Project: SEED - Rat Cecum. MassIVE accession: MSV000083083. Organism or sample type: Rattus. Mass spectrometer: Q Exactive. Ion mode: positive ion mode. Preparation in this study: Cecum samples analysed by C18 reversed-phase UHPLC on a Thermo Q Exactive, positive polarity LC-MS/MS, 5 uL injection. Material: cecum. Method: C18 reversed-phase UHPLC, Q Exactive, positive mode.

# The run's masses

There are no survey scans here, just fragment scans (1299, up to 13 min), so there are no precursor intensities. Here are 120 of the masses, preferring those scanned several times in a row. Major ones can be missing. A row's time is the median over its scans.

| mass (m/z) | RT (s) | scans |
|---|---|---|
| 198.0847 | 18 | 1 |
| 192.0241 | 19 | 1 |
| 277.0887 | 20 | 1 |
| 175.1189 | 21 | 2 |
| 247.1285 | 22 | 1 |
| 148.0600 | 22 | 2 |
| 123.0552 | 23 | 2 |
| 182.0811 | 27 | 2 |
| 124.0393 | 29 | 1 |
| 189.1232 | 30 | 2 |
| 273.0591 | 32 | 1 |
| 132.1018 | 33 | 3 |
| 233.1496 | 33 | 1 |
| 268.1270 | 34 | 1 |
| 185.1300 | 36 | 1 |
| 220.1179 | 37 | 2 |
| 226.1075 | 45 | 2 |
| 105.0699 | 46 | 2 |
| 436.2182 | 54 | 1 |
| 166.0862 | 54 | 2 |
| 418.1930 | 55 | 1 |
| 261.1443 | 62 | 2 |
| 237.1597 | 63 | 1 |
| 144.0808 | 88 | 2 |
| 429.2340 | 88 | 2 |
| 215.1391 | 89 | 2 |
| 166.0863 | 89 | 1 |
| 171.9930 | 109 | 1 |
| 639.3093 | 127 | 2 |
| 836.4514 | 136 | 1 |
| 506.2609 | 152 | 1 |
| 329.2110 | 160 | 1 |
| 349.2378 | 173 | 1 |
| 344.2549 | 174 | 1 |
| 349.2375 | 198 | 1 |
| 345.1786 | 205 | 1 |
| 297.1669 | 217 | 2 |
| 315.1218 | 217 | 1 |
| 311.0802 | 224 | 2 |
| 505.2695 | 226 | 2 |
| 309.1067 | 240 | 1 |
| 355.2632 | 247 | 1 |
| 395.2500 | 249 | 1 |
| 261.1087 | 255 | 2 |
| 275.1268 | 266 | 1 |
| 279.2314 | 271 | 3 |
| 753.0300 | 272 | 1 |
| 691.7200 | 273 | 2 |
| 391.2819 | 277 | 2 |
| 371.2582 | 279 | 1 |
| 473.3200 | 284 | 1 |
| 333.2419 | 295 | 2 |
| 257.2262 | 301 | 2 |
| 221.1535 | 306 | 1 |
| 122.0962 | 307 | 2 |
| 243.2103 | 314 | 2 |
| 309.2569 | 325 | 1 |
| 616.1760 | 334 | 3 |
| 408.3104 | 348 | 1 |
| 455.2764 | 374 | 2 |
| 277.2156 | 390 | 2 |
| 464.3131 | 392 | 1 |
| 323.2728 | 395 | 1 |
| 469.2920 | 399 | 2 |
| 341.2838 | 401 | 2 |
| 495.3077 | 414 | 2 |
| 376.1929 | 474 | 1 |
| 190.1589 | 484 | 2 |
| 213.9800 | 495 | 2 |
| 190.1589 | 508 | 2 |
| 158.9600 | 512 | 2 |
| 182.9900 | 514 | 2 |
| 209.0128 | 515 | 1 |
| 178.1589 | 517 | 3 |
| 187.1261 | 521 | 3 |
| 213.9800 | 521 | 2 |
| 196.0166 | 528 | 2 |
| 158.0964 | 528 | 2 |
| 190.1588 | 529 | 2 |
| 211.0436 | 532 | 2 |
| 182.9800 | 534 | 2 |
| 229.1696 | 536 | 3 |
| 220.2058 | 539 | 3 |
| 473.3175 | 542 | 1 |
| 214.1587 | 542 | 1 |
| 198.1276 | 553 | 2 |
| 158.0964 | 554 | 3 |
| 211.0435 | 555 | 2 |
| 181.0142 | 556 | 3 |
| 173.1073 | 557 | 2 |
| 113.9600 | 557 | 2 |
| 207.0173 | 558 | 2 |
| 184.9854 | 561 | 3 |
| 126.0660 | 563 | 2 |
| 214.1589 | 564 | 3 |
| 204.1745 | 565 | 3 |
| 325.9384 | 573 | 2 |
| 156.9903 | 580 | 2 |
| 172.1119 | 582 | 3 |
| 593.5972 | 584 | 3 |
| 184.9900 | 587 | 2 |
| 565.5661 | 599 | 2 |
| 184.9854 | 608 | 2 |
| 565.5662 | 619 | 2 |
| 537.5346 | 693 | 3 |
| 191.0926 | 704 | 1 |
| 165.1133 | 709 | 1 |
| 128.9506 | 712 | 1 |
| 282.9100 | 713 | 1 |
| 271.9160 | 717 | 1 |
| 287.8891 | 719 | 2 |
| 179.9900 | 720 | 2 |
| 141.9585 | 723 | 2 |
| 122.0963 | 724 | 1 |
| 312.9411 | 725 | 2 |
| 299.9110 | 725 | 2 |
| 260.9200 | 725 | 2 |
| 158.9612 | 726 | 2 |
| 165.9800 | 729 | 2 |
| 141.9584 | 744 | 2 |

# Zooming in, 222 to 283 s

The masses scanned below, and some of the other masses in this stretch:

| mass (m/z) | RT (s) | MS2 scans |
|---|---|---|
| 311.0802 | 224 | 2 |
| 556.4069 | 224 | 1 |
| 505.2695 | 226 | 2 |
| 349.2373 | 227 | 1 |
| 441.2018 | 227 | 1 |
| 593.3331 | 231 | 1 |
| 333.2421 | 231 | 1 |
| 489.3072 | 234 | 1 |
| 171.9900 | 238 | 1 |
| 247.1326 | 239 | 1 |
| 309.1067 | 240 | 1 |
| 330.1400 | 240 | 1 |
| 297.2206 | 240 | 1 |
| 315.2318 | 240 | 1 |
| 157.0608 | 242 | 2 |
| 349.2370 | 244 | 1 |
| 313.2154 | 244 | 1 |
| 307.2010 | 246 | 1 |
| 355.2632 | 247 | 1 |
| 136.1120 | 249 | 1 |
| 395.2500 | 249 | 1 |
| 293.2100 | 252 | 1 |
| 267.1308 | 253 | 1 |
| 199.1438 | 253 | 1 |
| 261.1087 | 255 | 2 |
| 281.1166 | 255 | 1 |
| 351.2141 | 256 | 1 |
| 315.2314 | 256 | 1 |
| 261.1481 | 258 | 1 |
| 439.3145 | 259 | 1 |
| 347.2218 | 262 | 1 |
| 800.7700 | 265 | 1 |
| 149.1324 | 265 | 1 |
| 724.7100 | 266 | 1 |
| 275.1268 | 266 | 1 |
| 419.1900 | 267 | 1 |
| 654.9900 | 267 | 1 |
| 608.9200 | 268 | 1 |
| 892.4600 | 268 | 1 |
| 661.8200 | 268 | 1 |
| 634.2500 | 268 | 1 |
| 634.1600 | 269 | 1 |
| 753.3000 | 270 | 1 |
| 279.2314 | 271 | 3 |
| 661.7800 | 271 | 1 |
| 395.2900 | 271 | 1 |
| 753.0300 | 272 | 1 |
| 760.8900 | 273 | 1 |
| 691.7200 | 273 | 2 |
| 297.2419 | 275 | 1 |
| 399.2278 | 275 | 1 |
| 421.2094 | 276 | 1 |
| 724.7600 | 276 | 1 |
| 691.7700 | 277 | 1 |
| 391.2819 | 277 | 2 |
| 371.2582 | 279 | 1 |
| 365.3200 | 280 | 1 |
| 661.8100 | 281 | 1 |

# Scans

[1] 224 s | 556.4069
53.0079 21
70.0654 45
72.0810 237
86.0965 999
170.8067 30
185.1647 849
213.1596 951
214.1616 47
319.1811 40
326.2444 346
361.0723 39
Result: C28H54N5O6+; most likely C28H53N5O6 as [M+H]+. No structure assigned. (p = 0.99).
Annotated peaks:
- 326.2444: C17H32N3O3+
- 213.1596: C11H21N2O2+
- 185.1647: C10H21N2O+
- 86.0965: C5H12N+
- 72.0810: C4H10N+
- 70.0654: C4H8N+

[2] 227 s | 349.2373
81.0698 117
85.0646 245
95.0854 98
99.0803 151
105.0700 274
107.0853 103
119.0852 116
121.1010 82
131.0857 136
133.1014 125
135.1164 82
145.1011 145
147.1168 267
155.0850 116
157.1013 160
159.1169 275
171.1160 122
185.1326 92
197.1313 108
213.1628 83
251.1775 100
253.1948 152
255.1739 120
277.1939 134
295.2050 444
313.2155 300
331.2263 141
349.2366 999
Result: The ion is C21H33O4+. (p = 1.00). Likely class: Steroids and steroid derivatives.
Annotated peaks:
- 349.2366: precursor
- 331.2263: C21H31O3+
- 313.2155: C21H29O2+
- 295.2050: C21H27O+
- 277.1939: C21H25+
- 255.1739: C18H23O+
- 253.1948: C19H25+
- 213.1628: C16H21+
- 185.1326: C14H17+
- 171.1160: C13H15+
- 159.1169: C12H15+
- 157.1013: C12H13+
- 155.0850: C12H11+
- 147.1168: C11H15+
- 145.1011: C11H13+
- 135.1164: C10H15+
- 133.1014: C10H13+
- 131.0857: C10H11+
- 121.1010: C9H13+
- 119.0852: C9H11+
- 107.0853: C8H11+
- 105.0700: C8H9+
- 99.0803: C6H11O+
- 95.0854: C7H11+
- 85.0646: C5H9O+
- 81.0698: C6H9+

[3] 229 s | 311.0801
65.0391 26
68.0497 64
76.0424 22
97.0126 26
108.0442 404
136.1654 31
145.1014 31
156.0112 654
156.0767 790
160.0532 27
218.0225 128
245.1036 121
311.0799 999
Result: Level 2: Sulfadimethoxine | C12H14N4O4S | [M+H]+ | COc1cc(NS(=O)(=O)c2ccc(N)cc2)nc(OC)n1. Compound class: Benzenoids / Benzene and substituted derivatives.
Annotated peaks:
- 311.0799: precursor
- 245.1036: C12H13N4O2+
- 218.0225: C6H8N3O4S+ from *S(=O)(=O)Nc1cc(OC)nc(OC)n1
- 156.0767: C6H10N3O2+ from *Nc1cc(OC)nc(OC)n1
- 156.0112: C6H6NO2S+ from *S(=O)(=O)c1ccc(N)cc1
- 108.0442: C6H6NO+

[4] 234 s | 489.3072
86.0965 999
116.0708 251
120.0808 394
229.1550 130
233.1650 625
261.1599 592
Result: The ion is C26H41N4O5+. (p = 1.00). Likely class: Polypeptides.
Annotated peaks:
- 261.1599: C15H21N2O2+
- 233.1650: C14H21N2O+
- 229.1550: C11H21N2O3+
- 120.0808: C8H10N+
- 116.0708: C5H10NO2+
- 86.0965: C5H12N+

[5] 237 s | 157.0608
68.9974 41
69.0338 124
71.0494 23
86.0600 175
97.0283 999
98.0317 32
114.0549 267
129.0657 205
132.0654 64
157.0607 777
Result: C6H9N2O3+; most likely C6H8N2O3 as [M+H]+. No structure assigned. (p = 0.98). Likely class: Diazines.
Annotated peaks:
- 157.0607: precursor
- 129.0657: C5H9N2O2+
- 114.0549: C5H8NO2+
- 97.0283: C5H5O2+
- 86.0600: C4H8NO+
- 69.0338: C4H5O+
- 68.9974: C3HO2+
Candidates for C6H8N2O3 [M+H]+, with the chance of each:
- 5-ethyl-1,3-diazinane-2,4,6-trione, CCC1C(=O)NC(=O)NC1=O, p=0.44
- 6-(hydroxymethylidene)-5-methyl-1,3-diazinane-2,4-dione, CC1C(=O)NC(=O)NC1=CO, p=0.09
- 4-methyl-2,6-dioxo-1,3-diazinane-5-carbaldehyde, CC1NC(=O)NC(=O)C1C=O, p=0.04
- not listed, p=0.43

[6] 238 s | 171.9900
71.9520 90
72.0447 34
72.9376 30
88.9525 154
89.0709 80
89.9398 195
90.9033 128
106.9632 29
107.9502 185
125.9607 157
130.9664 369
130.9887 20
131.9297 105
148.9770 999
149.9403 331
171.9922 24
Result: Reads as inorganic or metal-containing ion. (p = 0.80)

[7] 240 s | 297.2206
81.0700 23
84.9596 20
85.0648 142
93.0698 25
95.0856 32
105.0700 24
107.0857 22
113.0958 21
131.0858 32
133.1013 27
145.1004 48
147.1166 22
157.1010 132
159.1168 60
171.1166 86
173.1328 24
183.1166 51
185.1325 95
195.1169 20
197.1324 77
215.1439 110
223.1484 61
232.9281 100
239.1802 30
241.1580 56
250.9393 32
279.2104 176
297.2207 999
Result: The ion is C21H29O+. (p = 0.99). Likely class: Steroids and steroid derivatives.
Annotated peaks:
- 297.2207: precursor
- 279.2104: C21H27+
- 241.1580: C17H21O+
- 239.1802: C18H23+
- 223.1484: C17H19+
- 197.1324: C15H17+
- 195.1169: C15H15+
- 185.1325: C14H17+
- 183.1166: C14H15+
- 173.1328: C13H17+
- 171.1166: C13H15+
- 159.1168: C12H15+
- 157.1010: C12H13+
- 147.1166: C11H15+
- 145.1004: C11H13+
- 133.1013: C10H13+
- 131.0858: C10H11+
- 113.0958: C7H13O+
- 107.0857: C8H11+
- 105.0700: C8H9+
- 95.0856: C7H11+
- 93.0698: C7H9+
- 85.0648: C5H9O+
- 81.0700: C6H9+
Candidates, with the chance of each:
- CC(=O)C1CCC2C3=CC=C4C=CCCC4(C)C3CCC12C as [M+H]+, p=0.34
- 7-Dehydropregnenolone, CC(=O)C1CCC2C3=CC=C4CC(O)CCC4(C)C3CCC12C as [M+H-H2O]+, p=0.18
- not listed, p=0.48

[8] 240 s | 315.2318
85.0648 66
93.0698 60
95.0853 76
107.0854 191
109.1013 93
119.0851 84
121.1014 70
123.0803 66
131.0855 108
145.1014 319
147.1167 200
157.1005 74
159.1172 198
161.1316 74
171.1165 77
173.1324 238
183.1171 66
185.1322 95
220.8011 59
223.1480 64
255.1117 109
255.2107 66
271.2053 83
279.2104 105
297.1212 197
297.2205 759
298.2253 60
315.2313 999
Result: The ion is C21H31O2+. (p = 1.00). Likely class: Steroids and steroid derivatives.
Annotated peaks:
- 315.2313: precursor
- 297.2205: C21H29O+
- 279.2104: C21H27+
- 271.2053: C19H27O+
- 255.2107: C19H27+
- 185.1322: C14H17+
- 183.1171: C14H15+
- 173.1324: C13H17+
- 171.1165: C13H15+
- 161.1316: C12H17+
- 159.1172: C12H15+
- 157.1005: C12H13+
- 147.1167: C11H15+
- 145.1014: C11H13+
- 131.0855: C10H11+
- 123.0803: C8H11O+
- 121.1014: C9H13+
- 119.0851: C9H11+
- 109.1013: C8H13+
- 107.0854: C8H11+
- 95.0853: C7H11+
- 93.0698: C7H9+
- 85.0648: C5H9O+

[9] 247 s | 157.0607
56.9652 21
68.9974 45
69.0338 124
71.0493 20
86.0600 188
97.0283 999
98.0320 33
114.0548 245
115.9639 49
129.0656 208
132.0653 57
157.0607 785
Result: The ion is C6H9N2O3+. (p = 1.00). Likely class: Diazines.
Annotated peaks:
- 157.0607: precursor
- 129.0656: C5H9N2O2+
- 114.0548: C5H8NO2+
- 97.0283: C5H5O2+
- 86.0600: C4H8NO+
- 69.0338: C4H5O+
- 68.9974: C3HO2+

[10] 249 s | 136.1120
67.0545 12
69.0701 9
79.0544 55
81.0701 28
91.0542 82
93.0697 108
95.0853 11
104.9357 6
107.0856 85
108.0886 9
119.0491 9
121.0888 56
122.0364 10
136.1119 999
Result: The ion is C9H14N+. (p = 1.00).
Annotated peaks:
- 136.1119: precursor
- 121.0888: C8H11N+•
- 107.0856: C8H11+
- 95.0853: C7H11+
- 93.0697: C7H9+
- 91.0542: C7H7+
- 81.0701: C6H9+
- 79.0544: C6H7+
- 69.0701: C5H9+
- 67.0545: C5H7+

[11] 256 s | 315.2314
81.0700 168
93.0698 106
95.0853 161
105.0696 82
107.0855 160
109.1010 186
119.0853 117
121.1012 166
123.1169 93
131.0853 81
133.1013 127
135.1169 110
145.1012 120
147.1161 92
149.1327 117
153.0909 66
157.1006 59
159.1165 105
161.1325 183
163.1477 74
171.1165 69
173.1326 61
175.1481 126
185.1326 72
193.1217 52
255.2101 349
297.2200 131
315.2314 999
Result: The ion is C21H31O2+. (p = 1.00).
Annotated peaks:
- 315.2314: precursor
- 297.2200: C21H29O+
- 255.2101: C19H27+
- 193.1217: C12H17O2+
- 185.1326: C14H17+
- 175.1481: C13H19+
- 173.1326: C13H17+
- 171.1165: C13H15+
- 163.1477: C12H19+
- 161.1325: C12H17+
- 159.1165: C12H15+
- 157.1006: C12H13+
- 153.0909: C9H13O2+
- 149.1327: C11H17+
- 147.1161: C11H15+
- 145.1012: C11H13+
- 135.1169: C10H15+
- 133.1013: C10H13+
- 131.0853: C10H11+
- 123.1169: C9H15+
- 121.1012: C9H13+
- 119.0853: C9H11+
- 109.1010: C8H13+
- 107.0855: C8H11+
- 105.0696: C8H9+
- 95.0853: C7H11+
- 93.0698: C7H9+
- 81.0700: C6H9+

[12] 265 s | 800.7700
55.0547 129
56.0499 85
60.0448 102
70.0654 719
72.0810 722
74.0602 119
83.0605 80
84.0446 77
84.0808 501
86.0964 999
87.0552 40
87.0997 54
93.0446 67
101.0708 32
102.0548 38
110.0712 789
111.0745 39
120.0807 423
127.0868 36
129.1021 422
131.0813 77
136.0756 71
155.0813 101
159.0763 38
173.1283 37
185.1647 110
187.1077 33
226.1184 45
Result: Low-mass fragments fit 155.0813 C7H11N2O2+, 136.0756 C8H10NO+, 131.0813 C5H11N2O2+, 129.1021 C6H13N2O+, 120.0807 C8H10N+, 110.0712 C5H8N3+, 93.0446 C5H5N2+, 86.0964 C5H12N+, 84.0808 C5H10N+, 84.0446 C4H6NO+, 83.0605 C4H7N2+, 74.0602 C3H8NO+, 72.0810 C4H10N+, 70.0654 C4H8N+, 60.0448 C2H6NO+, 56.0499 C3H6N+, 55.0547 C4H7+.

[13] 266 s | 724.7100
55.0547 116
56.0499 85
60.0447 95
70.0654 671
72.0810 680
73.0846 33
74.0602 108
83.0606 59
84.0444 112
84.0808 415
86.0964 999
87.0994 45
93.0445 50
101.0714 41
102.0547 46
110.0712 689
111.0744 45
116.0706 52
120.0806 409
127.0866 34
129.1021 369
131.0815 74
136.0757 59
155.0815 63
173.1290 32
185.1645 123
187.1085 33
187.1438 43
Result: Low-mass fragments fit 155.0815 C7H11N2O2+, 136.0757 C8H10NO+, 131.0815 C5H11N2O2+, 129.1021 C6H13N2O+, 120.0806 C8H10N+, 116.0706 C5H10NO2+, 110.0712 C5H8N3+, 86.0964 C5H12N+, 84.0808 C5H10N+, 84.0444 C4H6NO+, 83.0606 C4H7N2+, 74.0602 C3H8NO+, 72.0810 C4H10N+, 70.0654 C4H8N+, 60.0447 C2H6NO+, 56.0499 C3H6N+, 55.0547 C4H7+.

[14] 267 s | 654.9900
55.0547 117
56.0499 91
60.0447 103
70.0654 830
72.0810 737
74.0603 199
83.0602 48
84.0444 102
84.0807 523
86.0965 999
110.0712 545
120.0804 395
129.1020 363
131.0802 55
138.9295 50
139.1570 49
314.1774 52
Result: Low-mass fragments fit 129.1020 C6H13N2O+, 120.0804 C8H10N+, 110.0712 C5H8N3+, 86.0965 C5H12N+, 84.0807 C5H10N+, 84.0444 C4H6NO+, 74.0603 C3H8NO+, 72.0810 C4H10N+, 70.0654 C4H8N+, 60.0447 C2H6NO+, 56.0499 C3H6N+, 55.0547 C4H7+.

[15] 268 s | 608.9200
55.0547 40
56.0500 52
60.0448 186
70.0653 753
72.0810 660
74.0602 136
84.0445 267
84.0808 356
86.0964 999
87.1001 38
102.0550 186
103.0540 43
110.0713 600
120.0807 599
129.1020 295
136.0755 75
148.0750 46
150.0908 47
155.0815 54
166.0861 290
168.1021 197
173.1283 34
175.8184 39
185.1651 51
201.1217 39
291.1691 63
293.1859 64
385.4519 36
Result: Low-mass fragments fit 168.1021 C9H14NO2+, 155.0815 C7H11N2O2+, 136.0755 C8H10NO+, 129.1020 C6H13N2O+, 120.0807 C8H10N+, 110.0713 C5H8N3+, 102.0550 C4H8NO2+, 86.0964 C5H12N+, 84.0808 C5H10N+, 84.0445 C4H6NO+, 74.0602 C3H8NO+, 72.0810 C4H10N+, 70.0653 C4H8N+, 60.0448 C2H6NO+, 56.0500 C3H6N+.

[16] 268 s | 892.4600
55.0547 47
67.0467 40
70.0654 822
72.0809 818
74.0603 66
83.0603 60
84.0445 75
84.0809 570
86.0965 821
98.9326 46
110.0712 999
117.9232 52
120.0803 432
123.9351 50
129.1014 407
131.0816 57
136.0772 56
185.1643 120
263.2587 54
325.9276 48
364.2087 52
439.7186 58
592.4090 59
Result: Low-mass fragments fit 131.0816 C5H11N2O2+, 120.0803 C8H10N+, 110.0712 C5H8N3+, 86.0965 C5H12N+, 84.0809 C5H10N+, 84.0445 C4H6NO+, 83.0603 C4H7N2+, 74.0603 C3H8NO+, 72.0809 C4H10N+, 70.0654 C4H8N+.

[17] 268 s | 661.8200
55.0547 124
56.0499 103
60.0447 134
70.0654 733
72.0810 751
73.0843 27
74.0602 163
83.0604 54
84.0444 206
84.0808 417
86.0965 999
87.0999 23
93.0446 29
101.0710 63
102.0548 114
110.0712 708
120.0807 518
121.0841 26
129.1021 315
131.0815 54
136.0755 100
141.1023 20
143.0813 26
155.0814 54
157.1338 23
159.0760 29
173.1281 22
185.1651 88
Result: Low-mass fragments fit 155.0814 C7H11N2O2+, 136.0755 C8H10NO+, 131.0815 C5H11N2O2+, 129.1021 C6H13N2O+, 120.0807 C8H10N+, 110.0712 C5H8N3+, 102.0548 C4H8NO2+, 101.0710 C4H9N2O+, 86.0965 C5H12N+, 84.0808 C5H10N+, 84.0444 C4H6NO+, 83.0604 C4H7N2+, 74.0602 C3H8NO+, 72.0810 C4H10N+, 70.0654 C4H8N+, 60.0447 C2H6NO+, 56.0499 C3H6N+, 55.0547 C4H7+.

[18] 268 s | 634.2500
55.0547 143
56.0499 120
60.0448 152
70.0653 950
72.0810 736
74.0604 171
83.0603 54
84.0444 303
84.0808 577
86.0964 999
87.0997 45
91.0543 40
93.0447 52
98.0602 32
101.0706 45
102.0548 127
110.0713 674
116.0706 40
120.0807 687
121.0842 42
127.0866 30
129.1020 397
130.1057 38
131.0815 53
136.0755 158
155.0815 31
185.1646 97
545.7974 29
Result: Low-mass fragments fit 136.0755 C8H10NO+, 131.0815 C5H11N2O2+, 129.1020 C6H13N2O+, 120.0807 C8H10N+, 110.0713 C5H8N3+, 102.0548 C4H8NO2+, 93.0447 C5H5N2+, 86.0964 C5H12N+, 84.0808 C5H10N+, 84.0444 C4H6NO+, 83.0603 C4H7N2+, 74.0604 C3H8NO+, 72.0810 C4H10N+, 70.0653 C4H8N+, 60.0448 C2H6NO+, 56.0499 C3H6N+, 55.0547 C4H7+.

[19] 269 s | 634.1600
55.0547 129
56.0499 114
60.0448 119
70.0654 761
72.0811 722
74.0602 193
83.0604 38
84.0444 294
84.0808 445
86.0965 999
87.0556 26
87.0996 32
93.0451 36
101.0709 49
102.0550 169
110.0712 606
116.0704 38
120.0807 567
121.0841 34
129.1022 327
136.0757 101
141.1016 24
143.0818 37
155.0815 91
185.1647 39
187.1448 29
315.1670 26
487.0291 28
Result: Low-mass fragments fit 155.0815 C7H11N2O2+, 136.0757 C8H10NO+, 129.1022 C6H13N2O+, 120.0807 C8H10N+, 110.0712 C5H8N3+, 102.0550 C4H8NO2+, 86.0965 C5H12N+, 84.0808 C5H10N+, 84.0444 C4H6NO+, 74.0602 C3H8NO+, 72.0811 C4H10N+, 70.0654 C4H8N+, 60.0448 C2H6NO+, 56.0499 C3H6N+, 55.0547 C4H7+.

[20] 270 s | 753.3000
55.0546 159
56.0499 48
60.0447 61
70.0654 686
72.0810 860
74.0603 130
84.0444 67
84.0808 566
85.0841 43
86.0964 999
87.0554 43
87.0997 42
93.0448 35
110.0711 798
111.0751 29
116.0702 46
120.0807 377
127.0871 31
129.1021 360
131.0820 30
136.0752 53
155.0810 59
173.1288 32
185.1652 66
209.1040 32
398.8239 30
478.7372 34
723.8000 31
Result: Low-mass fragments fit 129.1021 C6H13N2O+, 120.0807 C8H10N+, 110.0711 C5H8N3+, 86.0964 C5H12N+, 84.0808 C5H10N+, 84.0444 C4H6NO+, 74.0603 C3H8NO+, 72.0810 C4H10N+, 70.0654 C4H8N+, 60.0447 C2H6NO+, 55.0546 C4H7+.

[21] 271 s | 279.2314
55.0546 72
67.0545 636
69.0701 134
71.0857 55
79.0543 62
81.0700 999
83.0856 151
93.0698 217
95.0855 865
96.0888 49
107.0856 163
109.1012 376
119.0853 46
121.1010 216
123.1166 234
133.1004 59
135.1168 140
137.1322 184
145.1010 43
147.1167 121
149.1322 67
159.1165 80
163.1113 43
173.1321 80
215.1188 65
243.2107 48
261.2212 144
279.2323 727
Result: The ion is C18H31O2+. (p = 1.00). Likely class: Fatty Acyls.
Annotated peaks:
- 279.2323: precursor
- 261.2212: C18H29O+
- 243.2107: C18H27+
- 163.1113: C11H15O+
- 149.1322: C11H17+
- 147.1167: C11H15+
- 145.1010: C11H13+
- 137.1322: C10H17+
- 135.1168: C10H15+
- 133.1004: C10H13+
- 123.1166: C9H15+
- 121.1010: C9H13+
- 119.0853: C9H11+
- 109.1012: C8H13+
- 107.0856: C8H11+
- 95.0855: C7H11+
- 93.0698: C7H9+
- 83.0856: C6H11+
- 81.0700: C6H9+
- 79.0543: C6H7+
- 71.0857: C5H11+
- 69.0701: C5H9+
- 67.0545: C5H7+
- 55.0546: C4H7+

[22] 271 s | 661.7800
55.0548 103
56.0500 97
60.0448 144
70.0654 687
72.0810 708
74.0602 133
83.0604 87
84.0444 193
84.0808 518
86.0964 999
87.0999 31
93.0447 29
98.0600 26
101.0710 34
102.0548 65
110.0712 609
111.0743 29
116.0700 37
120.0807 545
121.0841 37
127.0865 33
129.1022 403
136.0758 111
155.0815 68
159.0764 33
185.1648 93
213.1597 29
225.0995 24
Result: Low-mass fragments fit 155.0815 C7H11N2O2+, 136.0758 C8H10NO+, 129.1022 C6H13N2O+, 120.0807 C8H10N+, 110.0712 C5H8N3+, 102.0548 C4H8NO2+, 86.0964 C5H12N+, 84.0808 C5H10N+, 84.0444 C4H6NO+, 83.0604 C4H7N2+, 74.0602 C3H8NO+, 72.0810 C4H10N+, 70.0654 C4H8N+, 60.0448 C2H6NO+, 56.0500 C3H6N+, 55.0548 C4H7+.

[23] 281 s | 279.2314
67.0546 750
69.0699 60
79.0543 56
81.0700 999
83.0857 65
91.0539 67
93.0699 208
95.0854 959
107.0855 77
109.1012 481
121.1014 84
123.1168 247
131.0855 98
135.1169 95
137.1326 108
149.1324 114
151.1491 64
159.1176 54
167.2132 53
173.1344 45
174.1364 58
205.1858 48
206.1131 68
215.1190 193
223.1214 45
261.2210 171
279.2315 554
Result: The ion is C18H31O2+. (p = 1.00). Likely class: Fatty Acyls.
Annotated peaks:
- 279.2315: precursor
- 261.2210: C18H29O+
- 149.1324: C11H17+
- 137.1326: C10H17+
- 135.1169: C10H15+
- 131.0855: C10H11+
- 123.1168: C9H15+
- 121.1014: C9H13+
- 109.1012: C8H13+
- 107.0855: C8H11+
- 95.0854: C7H11+
- 93.0699: C7H9+
- 91.0539: C7H7+
- 83.0857: C6H11+
- 81.0700: C6H9+
- 79.0543: C6H7+
- 69.0699: C5H9+
- 67.0546: C5H7+

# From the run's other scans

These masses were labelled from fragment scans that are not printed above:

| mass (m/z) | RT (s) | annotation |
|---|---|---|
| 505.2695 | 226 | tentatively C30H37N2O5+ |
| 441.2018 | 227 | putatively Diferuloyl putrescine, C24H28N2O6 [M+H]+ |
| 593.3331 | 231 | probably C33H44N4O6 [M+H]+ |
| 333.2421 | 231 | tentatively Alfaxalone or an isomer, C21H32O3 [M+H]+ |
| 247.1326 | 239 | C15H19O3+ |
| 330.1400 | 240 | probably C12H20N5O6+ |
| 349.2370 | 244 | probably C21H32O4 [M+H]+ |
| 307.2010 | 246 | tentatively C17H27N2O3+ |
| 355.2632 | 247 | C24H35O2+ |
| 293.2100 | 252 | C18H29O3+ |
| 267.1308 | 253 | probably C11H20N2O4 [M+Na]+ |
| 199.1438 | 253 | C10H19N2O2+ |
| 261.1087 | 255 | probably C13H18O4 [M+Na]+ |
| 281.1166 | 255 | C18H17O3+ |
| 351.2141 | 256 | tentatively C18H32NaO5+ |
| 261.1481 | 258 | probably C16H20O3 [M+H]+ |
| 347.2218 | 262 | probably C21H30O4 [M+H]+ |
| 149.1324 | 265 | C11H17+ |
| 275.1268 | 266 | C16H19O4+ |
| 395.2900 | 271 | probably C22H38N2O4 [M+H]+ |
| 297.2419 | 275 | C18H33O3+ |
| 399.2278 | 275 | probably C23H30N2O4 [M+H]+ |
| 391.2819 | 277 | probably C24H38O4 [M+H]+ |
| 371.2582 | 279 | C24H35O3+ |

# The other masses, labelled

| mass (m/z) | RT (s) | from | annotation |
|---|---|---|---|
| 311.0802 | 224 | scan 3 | putatively Sulfadimethoxine, C12H14N4O4S [M+H]+, often an added standard |
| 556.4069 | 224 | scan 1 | probably C28H53N5O6 [M+H]+ |
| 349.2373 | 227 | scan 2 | C21H33O4+ |
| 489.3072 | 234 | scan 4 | C26H41N4O5+ |
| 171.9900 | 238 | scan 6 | probably an inorganic or metal-containing ion |
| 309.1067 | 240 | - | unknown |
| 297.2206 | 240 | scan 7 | C21H29O+ |
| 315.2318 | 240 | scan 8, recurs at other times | C21H31O2+ (perhaps background, or a peak's tail) |
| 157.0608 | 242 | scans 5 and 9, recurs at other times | probably C6H8N2O3 [M+H]+ (perhaps background, or a peak's tail) |
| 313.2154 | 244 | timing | probably [M+H-2H2O]+ of the molecule that gives 349.2370 (C21H32O4) |
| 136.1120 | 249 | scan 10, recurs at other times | C9H14N+ (perhaps background, or a peak's tail) |
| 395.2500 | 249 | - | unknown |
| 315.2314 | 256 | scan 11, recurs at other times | C21H31O2+ (perhaps background, or a peak's tail) |
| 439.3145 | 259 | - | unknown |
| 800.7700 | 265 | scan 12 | unknown |
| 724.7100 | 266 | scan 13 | unknown |
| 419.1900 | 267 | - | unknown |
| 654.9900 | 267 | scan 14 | unknown |
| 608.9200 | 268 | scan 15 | unknown |
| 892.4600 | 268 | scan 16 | unknown |
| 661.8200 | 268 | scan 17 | unknown |
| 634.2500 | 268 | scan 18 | unknown |
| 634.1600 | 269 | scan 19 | unknown |
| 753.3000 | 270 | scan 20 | unknown |
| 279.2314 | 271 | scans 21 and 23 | C18H31O2+ |
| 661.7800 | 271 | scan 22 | unknown |
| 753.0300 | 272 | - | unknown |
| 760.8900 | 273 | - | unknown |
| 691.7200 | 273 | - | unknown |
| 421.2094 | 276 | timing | probably [M+Na]+ of the molecule that gives 399.2278 (C23H30N2O4) |
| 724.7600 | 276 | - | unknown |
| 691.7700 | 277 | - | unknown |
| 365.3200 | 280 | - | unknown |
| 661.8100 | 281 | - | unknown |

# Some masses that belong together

- At 244 s, 2 masses probably come from one molecule, C21H32O4: 349.2370 [M+H]+ and 313.2154 [M+H-2H2O]+.
- At 275 s, 2 masses probably come from one molecule, C23H30N2O4: 399.2278 [M+H]+ and 421.2094 [M+Na]+.